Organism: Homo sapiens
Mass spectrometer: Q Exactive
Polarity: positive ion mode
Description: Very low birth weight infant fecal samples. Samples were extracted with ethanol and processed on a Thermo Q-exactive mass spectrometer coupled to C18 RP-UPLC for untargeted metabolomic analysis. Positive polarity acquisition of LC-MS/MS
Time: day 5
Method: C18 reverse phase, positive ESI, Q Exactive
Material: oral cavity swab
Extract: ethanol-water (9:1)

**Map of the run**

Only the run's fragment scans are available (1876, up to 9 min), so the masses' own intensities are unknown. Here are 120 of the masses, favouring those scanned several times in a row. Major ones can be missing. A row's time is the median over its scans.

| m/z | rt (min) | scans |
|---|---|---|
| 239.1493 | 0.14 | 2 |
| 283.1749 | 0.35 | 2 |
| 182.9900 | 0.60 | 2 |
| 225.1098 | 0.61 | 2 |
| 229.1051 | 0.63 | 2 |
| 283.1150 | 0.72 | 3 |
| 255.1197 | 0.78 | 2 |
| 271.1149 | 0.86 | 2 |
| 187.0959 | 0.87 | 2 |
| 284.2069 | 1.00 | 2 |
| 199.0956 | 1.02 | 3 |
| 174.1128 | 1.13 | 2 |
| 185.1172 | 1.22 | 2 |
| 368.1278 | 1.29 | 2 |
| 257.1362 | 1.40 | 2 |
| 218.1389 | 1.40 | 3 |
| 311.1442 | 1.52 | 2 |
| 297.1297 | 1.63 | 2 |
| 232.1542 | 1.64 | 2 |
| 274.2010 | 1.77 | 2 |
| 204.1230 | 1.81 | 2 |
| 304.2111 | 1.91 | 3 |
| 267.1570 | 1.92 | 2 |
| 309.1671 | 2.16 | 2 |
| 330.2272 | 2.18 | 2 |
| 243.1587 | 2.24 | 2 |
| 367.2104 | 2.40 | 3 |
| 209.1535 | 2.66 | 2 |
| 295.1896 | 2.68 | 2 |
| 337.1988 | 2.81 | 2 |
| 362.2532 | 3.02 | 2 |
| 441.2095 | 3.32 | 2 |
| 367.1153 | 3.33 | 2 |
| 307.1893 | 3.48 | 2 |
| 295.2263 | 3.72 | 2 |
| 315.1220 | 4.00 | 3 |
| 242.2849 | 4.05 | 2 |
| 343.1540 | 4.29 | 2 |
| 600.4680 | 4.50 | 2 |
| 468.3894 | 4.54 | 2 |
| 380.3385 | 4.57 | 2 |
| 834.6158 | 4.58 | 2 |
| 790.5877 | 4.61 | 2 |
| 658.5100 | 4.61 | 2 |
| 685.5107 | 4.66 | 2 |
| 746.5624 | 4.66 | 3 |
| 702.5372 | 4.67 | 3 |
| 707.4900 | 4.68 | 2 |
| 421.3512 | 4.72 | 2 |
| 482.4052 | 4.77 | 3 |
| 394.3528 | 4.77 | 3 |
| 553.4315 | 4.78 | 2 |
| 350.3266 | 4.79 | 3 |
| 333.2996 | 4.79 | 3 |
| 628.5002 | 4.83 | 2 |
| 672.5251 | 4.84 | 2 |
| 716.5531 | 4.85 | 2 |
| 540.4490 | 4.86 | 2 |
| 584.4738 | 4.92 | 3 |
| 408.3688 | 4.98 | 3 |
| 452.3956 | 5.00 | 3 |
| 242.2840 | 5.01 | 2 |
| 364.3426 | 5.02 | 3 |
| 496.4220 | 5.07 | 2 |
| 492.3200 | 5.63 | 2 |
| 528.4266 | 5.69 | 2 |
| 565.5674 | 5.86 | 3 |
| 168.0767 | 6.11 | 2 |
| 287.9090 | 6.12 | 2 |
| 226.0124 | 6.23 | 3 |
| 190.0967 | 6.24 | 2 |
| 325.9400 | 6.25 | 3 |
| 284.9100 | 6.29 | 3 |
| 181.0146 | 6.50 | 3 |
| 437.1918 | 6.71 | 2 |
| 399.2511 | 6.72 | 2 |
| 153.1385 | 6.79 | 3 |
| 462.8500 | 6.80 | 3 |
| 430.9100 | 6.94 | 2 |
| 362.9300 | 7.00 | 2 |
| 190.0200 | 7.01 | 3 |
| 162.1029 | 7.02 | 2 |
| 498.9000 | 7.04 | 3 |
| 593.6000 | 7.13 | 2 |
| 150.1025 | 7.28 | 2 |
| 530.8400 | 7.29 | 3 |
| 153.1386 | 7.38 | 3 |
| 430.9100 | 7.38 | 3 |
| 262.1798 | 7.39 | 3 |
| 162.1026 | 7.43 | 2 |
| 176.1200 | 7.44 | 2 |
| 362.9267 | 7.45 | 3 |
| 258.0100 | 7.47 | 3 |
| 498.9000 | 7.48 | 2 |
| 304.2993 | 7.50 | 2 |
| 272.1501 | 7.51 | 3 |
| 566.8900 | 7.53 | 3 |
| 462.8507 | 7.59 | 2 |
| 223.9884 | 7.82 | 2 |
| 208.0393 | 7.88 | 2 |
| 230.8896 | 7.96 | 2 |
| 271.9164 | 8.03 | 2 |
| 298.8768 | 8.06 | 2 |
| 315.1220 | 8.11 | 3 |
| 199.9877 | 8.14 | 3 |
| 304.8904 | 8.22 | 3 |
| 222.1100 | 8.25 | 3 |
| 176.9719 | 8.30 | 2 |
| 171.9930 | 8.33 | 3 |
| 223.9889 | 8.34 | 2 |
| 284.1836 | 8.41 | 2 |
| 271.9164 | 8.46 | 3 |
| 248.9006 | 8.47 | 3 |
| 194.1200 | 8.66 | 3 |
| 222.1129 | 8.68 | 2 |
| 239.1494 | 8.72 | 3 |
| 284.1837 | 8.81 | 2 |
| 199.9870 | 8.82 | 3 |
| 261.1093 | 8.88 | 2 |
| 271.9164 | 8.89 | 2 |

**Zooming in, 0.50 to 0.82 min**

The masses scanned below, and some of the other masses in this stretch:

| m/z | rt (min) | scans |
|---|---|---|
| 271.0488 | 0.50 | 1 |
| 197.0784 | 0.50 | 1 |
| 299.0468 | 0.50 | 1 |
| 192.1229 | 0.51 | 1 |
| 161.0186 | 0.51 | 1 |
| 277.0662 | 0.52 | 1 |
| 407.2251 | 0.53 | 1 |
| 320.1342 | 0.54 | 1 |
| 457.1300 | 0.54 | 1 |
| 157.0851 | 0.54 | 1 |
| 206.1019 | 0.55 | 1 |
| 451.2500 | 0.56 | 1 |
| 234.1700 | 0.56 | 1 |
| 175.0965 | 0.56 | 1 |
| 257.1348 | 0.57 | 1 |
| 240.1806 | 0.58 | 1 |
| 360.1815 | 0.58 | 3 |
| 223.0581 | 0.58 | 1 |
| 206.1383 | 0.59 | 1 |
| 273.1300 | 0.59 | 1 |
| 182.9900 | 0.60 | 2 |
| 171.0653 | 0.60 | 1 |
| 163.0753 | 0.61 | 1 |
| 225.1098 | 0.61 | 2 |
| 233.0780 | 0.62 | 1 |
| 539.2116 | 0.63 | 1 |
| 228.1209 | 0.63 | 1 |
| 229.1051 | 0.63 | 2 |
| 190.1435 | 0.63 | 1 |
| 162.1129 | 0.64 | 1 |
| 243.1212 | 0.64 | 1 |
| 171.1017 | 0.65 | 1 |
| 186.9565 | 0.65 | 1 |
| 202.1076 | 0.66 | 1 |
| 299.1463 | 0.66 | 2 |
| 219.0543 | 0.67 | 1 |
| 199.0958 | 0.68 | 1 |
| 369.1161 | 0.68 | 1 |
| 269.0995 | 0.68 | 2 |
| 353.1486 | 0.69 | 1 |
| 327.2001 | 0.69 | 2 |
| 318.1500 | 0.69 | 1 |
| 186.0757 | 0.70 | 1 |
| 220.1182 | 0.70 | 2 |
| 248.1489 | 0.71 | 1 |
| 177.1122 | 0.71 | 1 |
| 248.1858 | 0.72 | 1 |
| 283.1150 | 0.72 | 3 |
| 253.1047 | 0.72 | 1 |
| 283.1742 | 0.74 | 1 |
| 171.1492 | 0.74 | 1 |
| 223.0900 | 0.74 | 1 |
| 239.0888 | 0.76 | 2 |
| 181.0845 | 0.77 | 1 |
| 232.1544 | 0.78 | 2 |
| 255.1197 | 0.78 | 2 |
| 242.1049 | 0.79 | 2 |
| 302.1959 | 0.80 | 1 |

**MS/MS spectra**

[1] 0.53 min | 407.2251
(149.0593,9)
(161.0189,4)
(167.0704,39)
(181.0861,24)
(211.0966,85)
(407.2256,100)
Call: No confident match or formula.

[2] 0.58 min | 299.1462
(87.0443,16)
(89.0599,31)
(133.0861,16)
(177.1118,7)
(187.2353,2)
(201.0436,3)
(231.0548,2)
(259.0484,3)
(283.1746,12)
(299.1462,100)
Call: Tentative composition C13H24NaO6+. A better scan would help confirm this. (p = 0.77).
Assigned peaks: m/z 87.0443 C4H7O2+ | m/z 89.0599 C4H9O2+ | m/z 133.0861 C6H13O3+ | m/z 177.1118 C8H17O4+ | m/z 299.1462 C13H24NaO6+ precursor

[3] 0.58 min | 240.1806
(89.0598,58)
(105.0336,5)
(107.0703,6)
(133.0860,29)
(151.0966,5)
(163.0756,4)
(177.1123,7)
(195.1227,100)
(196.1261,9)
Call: [M+NH4]+ of C10H22O5, probably 3,6,9,12-Tetraoxatetradecan-1-ol, CCOCCOCCOCCOCCO. (p = 0.73).
Possible structures for C10H22O5 [M+NH4]+ (probability): 3,6,9,12-Tetraoxatetradecan-1-ol, CCOCCOCCOCCOCCO (0.73) | not listed (0.27)
Assigned peaks: m/z 89.0598 C4H9O2+ | m/z 107.0703 C4H11O3+ | m/z 151.0966 C6H15O4+ loss of C4H11NO | m/z 177.1123 C8H17O4+ | m/z 195.1227 C8H19O5+ loss of C2H7N

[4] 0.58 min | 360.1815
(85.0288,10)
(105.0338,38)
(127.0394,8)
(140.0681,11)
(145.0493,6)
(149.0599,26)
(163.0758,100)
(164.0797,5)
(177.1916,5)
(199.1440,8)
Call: Ion C20H26NO5+, likely [M+NH4]+ of C20H22O5; structure open. (p = 0.91).
Assigned peaks: m/z 85.0288 C4H5O2+ | m/z 105.0338 C7H5O+ | m/z 127.0394 C6H7O3+ | m/z 145.0493 C6H9O4+ | m/z 149.0599 C9H9O2+ | m/z 163.0758 C10H11O2+

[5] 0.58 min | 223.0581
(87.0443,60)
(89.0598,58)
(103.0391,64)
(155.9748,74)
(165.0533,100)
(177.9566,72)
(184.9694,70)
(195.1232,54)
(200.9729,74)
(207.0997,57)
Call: Composition C9H12NaO5+; not identified further. Another ion of the same compound would help confirm this. Some main peaks are unassigned, so the spectrum may be mixed.

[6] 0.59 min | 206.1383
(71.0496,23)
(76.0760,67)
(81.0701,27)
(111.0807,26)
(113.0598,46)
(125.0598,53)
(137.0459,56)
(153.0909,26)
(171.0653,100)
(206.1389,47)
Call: Composition C9H20NO4+; not identified further. (p = 1.00).
Assigned peaks: m/z 71.0496 C4H7O+ | m/z 76.0760 C3H10NO+ | m/z 81.0701 C6H9+ | m/z 111.0807 C7H11O+ | m/z 113.0598 C6H9O2+ | m/z 125.0598 C7H9O2+ | m/z 153.0909 C9H13O2+ loss of 2 H2O + NH3 | m/z 206.1389 C9H20NO4+ precursor

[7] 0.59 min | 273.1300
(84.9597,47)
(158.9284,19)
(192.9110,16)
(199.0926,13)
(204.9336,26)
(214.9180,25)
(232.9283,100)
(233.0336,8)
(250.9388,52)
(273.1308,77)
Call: Likely inorganic or metal-containing ion. (p = 0.80)

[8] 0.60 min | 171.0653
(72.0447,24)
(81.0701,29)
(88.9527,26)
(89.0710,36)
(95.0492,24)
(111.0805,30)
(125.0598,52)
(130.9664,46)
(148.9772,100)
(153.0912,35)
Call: Composition C8H11O4+; not identified further. Possibly formed in the source. Some main peaks are unassigned, so the spectrum may be mixed.

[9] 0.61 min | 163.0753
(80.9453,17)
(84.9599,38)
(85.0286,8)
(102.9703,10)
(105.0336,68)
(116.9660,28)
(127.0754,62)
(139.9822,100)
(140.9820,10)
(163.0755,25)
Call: Composition C10H11O2+; not identified further. Possibly formed in the source. Some main peaks are unassigned, so the spectrum may be mixed.

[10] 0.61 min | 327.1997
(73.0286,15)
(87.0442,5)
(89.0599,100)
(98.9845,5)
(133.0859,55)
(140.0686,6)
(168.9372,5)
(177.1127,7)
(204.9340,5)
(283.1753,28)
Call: Tentatively heptaethylene glycol, OCCOCCOCCOCCOCCOCCOCCO (C14H30O8, [M+H]+). (p = 0.58). Likely class: Organooxygen compounds.
Possible structures for C14H30O8 [M+H]+ (probability): heptaethylene glycol, OCCOCCOCCOCCOCCOCCOCCO (0.58) | not listed (0.42)
Assigned peaks: m/z 73.0286 C3H5O2+ | m/z 87.0442 C4H7O2+ | m/z 89.0599 C4H9O2+ | m/z 133.0859 C6H13O3+ | m/z 177.1127 C8H17O4+ | m/z 283.1753 C12H27O7+ loss of C2H4O

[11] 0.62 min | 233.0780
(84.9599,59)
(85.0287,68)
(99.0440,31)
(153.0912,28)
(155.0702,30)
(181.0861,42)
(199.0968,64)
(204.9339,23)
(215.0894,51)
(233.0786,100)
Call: Likely inorganic or metal-containing ion. A better scan would help confirm this. (p = 0.78)

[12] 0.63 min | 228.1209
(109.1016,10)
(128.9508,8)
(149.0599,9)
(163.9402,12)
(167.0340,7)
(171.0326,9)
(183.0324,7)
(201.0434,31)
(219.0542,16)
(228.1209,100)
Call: Tentative composition C9H19NNaO4+. A better scan would help confirm this.

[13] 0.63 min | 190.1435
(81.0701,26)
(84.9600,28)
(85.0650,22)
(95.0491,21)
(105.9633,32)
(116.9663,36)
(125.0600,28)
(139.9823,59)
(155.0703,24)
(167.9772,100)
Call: Ion C9H20NO3+, likely [M+NH4]+ of C9H16O3; structure open. Some main peaks are unassigned, so the spectrum may be mixed.

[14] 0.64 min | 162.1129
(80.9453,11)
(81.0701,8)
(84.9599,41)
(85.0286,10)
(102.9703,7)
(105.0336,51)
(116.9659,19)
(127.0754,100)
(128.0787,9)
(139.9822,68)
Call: Ion C7H16NO3+, likely [M+NH4]+ of C7H12O3; structure open. Some main peaks are unassigned, so the spectrum may be mixed.

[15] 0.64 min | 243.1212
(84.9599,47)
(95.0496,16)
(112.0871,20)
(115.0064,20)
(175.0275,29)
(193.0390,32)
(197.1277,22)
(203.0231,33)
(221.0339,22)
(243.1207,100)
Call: By mass alone: 95.0496 C6H7O+.

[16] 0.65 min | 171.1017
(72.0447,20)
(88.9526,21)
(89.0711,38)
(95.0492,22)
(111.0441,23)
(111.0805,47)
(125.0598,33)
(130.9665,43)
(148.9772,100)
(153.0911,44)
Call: Ion C9H15O3+, likely [M+H]+ of C9H14O3; structure open. Some main peaks are unassigned, so the spectrum may be mixed.

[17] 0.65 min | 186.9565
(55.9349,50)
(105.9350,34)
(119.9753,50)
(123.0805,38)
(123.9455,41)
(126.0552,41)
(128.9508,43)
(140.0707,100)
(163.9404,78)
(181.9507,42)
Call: Probably not a sample metabolite as such: iron adduct ion, FeC4H5NO4+. A better scan would help confirm this. (p = 0.86)

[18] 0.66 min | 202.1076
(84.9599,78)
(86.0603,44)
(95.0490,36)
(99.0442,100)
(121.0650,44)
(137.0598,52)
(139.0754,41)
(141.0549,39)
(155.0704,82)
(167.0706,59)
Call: Composition C9H16NO4+; not identified further. (p = 0.99).
Assigned peaks: m/z 95.0490 C6H7O+ | m/z 99.0442 C5H7O2+ | m/z 121.0650 C8H9O+ | m/z 137.0598 C8H9O2+ | m/z 139.0754 C8H11O2+ loss of CH5NO2 | m/z 141.0549 C7H9O3+ loss of C2H7NO | m/z 155.0704 C8H11O3+ loss of CH5NO | m/z 167.0706 C9H11O3+ loss of H2O + NH3

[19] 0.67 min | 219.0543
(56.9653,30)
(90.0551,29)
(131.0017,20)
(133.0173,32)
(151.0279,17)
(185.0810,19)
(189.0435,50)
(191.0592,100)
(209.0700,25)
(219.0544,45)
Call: Probably not a sample metabolite as such: calcium adduct ion, CaC7H15O5+. A better scan would help confirm this. (p = 0.95)

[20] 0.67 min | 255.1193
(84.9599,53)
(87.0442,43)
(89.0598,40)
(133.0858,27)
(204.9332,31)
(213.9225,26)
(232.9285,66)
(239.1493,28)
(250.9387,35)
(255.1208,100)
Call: Tentative composition C11H20NaO5+. A better scan would help confirm this. Some main peaks are unassigned, so the spectrum may be mixed.

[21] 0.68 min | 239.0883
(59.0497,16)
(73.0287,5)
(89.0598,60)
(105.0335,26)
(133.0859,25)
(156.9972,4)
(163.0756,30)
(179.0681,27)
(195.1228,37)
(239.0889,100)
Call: Tentative composition C10H16NaO5+. A better scan would help confirm this. (p = 0.70).
Assigned peaks: m/z 59.0497 C3H7O+ | m/z 73.0287 C3H5O2+ | m/z 89.0598 C4H9O2+ | m/z 105.0335 C7H5O+ | m/z 133.0859 C6H13O3+ | m/z 163.0756 C10H11O2+ | m/z 179.0681 C8H12NaO3+ loss of C2H4O2 | m/z 239.0889 C10H16NaO5+ precursor

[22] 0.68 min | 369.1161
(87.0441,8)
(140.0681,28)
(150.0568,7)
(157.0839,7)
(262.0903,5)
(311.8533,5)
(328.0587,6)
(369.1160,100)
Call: Composition C15H22NaO9+; not identified further. A better scan would help confirm this.

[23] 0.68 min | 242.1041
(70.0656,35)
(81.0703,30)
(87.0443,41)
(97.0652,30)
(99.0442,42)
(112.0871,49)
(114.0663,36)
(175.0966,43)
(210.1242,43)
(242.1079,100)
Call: By mass alone: 97.0652 C6H9O+, 87.0443 C4H7O2+, 81.0703 C6H9+, 70.0656 C4H8N+. Commonly read as 70.0656 (proline immonium), though other structures fit.

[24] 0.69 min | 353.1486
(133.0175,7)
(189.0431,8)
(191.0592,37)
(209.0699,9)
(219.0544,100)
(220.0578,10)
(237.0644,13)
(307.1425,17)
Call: Precursor loses CH2O2 to 307.1425. Candidate ion formulas, none certain: C12H25N4O6S+, score 0.16.

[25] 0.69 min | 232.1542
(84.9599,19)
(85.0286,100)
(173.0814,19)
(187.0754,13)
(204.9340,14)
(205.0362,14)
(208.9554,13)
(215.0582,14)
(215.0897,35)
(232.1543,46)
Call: Level 3: CAR 4:0 | C11H21NO4 | [M+H]+.
Assigned peaks: m/z 85.0286 C4H5O2+ | m/z 173.0814 C8H13O4+ loss of C3H9N | m/z 232.1543 C11H22NO4+ precursor

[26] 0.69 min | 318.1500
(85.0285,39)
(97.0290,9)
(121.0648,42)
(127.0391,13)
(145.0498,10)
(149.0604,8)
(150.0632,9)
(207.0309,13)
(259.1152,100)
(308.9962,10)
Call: By mass alone: 97.0290 C5H5O2+, 85.0285 C4H5O2+.

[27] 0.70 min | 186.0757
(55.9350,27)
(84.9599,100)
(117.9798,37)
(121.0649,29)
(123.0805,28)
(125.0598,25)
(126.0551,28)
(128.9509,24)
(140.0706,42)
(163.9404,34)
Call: Tentative composition C8H12NO4+. Some main peaks are unassigned, so the spectrum may be mixed.

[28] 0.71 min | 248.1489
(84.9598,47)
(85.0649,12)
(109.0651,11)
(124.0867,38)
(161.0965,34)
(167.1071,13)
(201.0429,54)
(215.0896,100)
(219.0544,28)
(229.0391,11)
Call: Tentative composition C11H22NO5+. A better scan would help confirm this. Some main peaks are unassigned, so the spectrum may be mixed.

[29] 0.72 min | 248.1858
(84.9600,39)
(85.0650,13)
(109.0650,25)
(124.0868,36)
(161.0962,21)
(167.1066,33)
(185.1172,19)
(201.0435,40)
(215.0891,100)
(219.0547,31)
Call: Ion C12H26NO4+, likely [M+NH4]+ of C12H22O4; structure open. Some main peaks are unassigned, so the spectrum may be mixed.

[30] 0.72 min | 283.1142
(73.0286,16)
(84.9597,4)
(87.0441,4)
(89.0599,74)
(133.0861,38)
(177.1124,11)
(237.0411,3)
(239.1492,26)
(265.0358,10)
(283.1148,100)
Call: Tentative composition C12H20NaO6+. (p = 0.52).
Assigned peaks: m/z 73.0286 C3H5O2+ | m/z 87.0441 C4H7O2+ | m/z 89.0599 C4H9O2+ | m/z 133.0861 C6H13O3+ | m/z 177.1124 C8H17O4+ | m/z 283.1148 C12H20NaO6+ precursor

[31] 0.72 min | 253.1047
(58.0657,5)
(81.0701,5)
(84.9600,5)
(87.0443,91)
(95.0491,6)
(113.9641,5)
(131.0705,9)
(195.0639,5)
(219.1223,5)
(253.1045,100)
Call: Ion C11H18NaO5+, likely [M+Na]+ of C11H18O5; structure open. (p = 0.78).
Assigned peaks: m/z 81.0701 C6H9+ | m/z 87.0443 C4H7O2+ | m/z 95.0491 C6H7O+ | m/z 131.0705 C6H11O3+ | m/z 195.0639 C8H12NaO4+ loss of C3H6O | m/z 253.1045 C11H18NaO5+ precursor

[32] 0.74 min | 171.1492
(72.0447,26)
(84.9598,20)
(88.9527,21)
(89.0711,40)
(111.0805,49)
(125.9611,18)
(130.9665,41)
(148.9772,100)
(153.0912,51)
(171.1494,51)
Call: Tentative composition C9H19N2O+. Some main peaks are unassigned, so the spectrum may be mixed.

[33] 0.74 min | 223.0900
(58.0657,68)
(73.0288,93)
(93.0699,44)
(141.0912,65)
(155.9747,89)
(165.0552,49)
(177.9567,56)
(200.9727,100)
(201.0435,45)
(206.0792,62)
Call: By mass alone: 93.0699 C7H9+, 58.0657 C3H8N+.

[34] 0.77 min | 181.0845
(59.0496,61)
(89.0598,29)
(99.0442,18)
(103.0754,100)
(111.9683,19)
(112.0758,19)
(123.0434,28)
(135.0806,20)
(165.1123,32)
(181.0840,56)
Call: By mass alone: 89.0598 C4H9O2+, 59.0496 C3H7O+. Commonly read as 89.0598 (polyethylene glycol unit), though other structures fit.

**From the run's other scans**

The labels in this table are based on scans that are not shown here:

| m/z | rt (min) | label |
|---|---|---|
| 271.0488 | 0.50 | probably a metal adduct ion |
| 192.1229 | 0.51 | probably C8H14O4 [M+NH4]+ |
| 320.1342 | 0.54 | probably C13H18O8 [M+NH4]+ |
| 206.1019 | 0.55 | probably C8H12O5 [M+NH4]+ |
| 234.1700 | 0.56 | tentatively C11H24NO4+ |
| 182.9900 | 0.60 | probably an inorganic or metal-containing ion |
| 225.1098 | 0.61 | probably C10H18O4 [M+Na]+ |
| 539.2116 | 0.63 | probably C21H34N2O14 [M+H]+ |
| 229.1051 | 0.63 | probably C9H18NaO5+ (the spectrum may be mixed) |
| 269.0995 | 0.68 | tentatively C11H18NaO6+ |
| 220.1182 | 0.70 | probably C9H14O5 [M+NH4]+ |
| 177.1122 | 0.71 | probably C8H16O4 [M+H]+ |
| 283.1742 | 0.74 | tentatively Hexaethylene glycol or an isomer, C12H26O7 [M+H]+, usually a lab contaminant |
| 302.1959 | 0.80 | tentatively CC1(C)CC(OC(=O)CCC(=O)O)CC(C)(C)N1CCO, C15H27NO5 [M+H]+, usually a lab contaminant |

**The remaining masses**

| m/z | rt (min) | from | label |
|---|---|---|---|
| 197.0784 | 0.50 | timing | probably [M+Na]+ of the molecule that gives 192.1229 (C8H14O4) |
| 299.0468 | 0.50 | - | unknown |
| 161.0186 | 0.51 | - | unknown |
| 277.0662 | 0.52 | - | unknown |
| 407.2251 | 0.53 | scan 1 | unknown |
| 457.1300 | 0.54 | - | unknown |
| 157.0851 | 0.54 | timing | probably [M+H-H2O]+ of the molecule that gives 192.1229 (C8H14O4) |
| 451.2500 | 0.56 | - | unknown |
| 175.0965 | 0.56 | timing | probably [M+H]+ of the molecule that gives 192.1229 (C8H14O4) |
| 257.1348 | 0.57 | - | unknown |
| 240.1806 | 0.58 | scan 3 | likely 3,6,9,12-Tetraoxatetradecan-1-ol, C10H22O5 [M+NH4]+, usually a lab contaminant |
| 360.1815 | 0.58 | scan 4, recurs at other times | probably C20H22O5 [M+NH4]+ (perhaps background, or a peak's tail) |
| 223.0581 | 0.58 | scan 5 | probably C9H12NaO5+ (the spectrum may be mixed) |
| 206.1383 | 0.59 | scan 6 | C9H20NO4+ |
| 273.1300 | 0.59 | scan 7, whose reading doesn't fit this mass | unknown |
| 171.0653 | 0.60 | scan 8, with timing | probably [M+H-H2O]+ of the molecule that gives 206.1019 (C8H12O5) |
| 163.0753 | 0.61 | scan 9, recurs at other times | probably C10H11O2+ (the spectrum may be mixed) (perhaps background, or a peak's tail) |
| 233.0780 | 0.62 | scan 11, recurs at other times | probably an inorganic or metal-containing ion (perhaps background, or a peak's tail) |
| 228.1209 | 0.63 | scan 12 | tentatively C9H19NNaO4+ |
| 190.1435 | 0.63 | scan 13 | probably C9H16O3 [M+NH4]+ (the spectrum may be mixed) |
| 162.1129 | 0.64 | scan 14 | probably C7H12O3 [M+NH4]+ (the spectrum may be mixed) |
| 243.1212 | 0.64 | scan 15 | unknown |
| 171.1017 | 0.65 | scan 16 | probably C9H14O3 [M+H]+ (the spectrum may be mixed) |
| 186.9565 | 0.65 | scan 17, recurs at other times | probably an iron adduct ion (perhaps background, or a peak's tail) |
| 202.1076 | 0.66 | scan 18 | C9H16NO4+ |
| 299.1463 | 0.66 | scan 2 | tentatively C13H24NaO6+ |
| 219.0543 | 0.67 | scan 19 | probably a calcium adduct ion |
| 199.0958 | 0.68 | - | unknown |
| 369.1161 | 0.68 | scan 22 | probably C15H22NaO9+ |
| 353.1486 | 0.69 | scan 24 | unknown |
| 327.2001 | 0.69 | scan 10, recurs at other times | tentatively heptaethylene glycol, C14H30O8 [M+H]+, usually a lab contaminant (perhaps background, or a peak's tail) |
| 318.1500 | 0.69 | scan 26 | unknown |
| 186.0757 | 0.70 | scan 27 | tentatively C8H12NO4+ (the spectrum may be mixed) |
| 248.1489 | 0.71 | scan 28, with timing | probably [M+NH4]+ of the molecule that gives 253.1047 (C11H18O5) |
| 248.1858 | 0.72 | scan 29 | probably C12H22O4 [M+NH4]+ (the spectrum may be mixed) |
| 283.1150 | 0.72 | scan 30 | tentatively C12H20NaO6+ |
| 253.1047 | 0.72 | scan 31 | probably C11H18O5 [M+Na]+ |
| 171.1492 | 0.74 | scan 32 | tentatively C9H19N2O+ (the spectrum may be mixed) |
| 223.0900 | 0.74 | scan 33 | unknown |
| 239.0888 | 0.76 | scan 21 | tentatively C10H16NaO5+ |
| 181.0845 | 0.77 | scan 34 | unknown |
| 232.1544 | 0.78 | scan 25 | CAR 4:0, C11H21NO4 [M+H]+ |
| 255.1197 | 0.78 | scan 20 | tentatively C11H20NaO5+ (the spectrum may be mixed) |
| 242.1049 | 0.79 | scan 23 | unknown |

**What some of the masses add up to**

- At 0.51 min, 4 masses probably come from one molecule, C8H14O4: 192.1229 [M+NH4]+, 175.0965 [M+H]+, 197.0784 [M+Na]+ and 157.0851 [M+H-H2O]+.
- At 0.55 min, 2 masses probably come from one molecule, C8H12O5: 206.1019 [M+NH4]+ and 171.0653 [M+H-H2O]+.
- At 0.72 min, 2 masses probably come from one molecule, C11H18O5: 253.1047 [M+Na]+ and 248.1489 [M+NH4]+.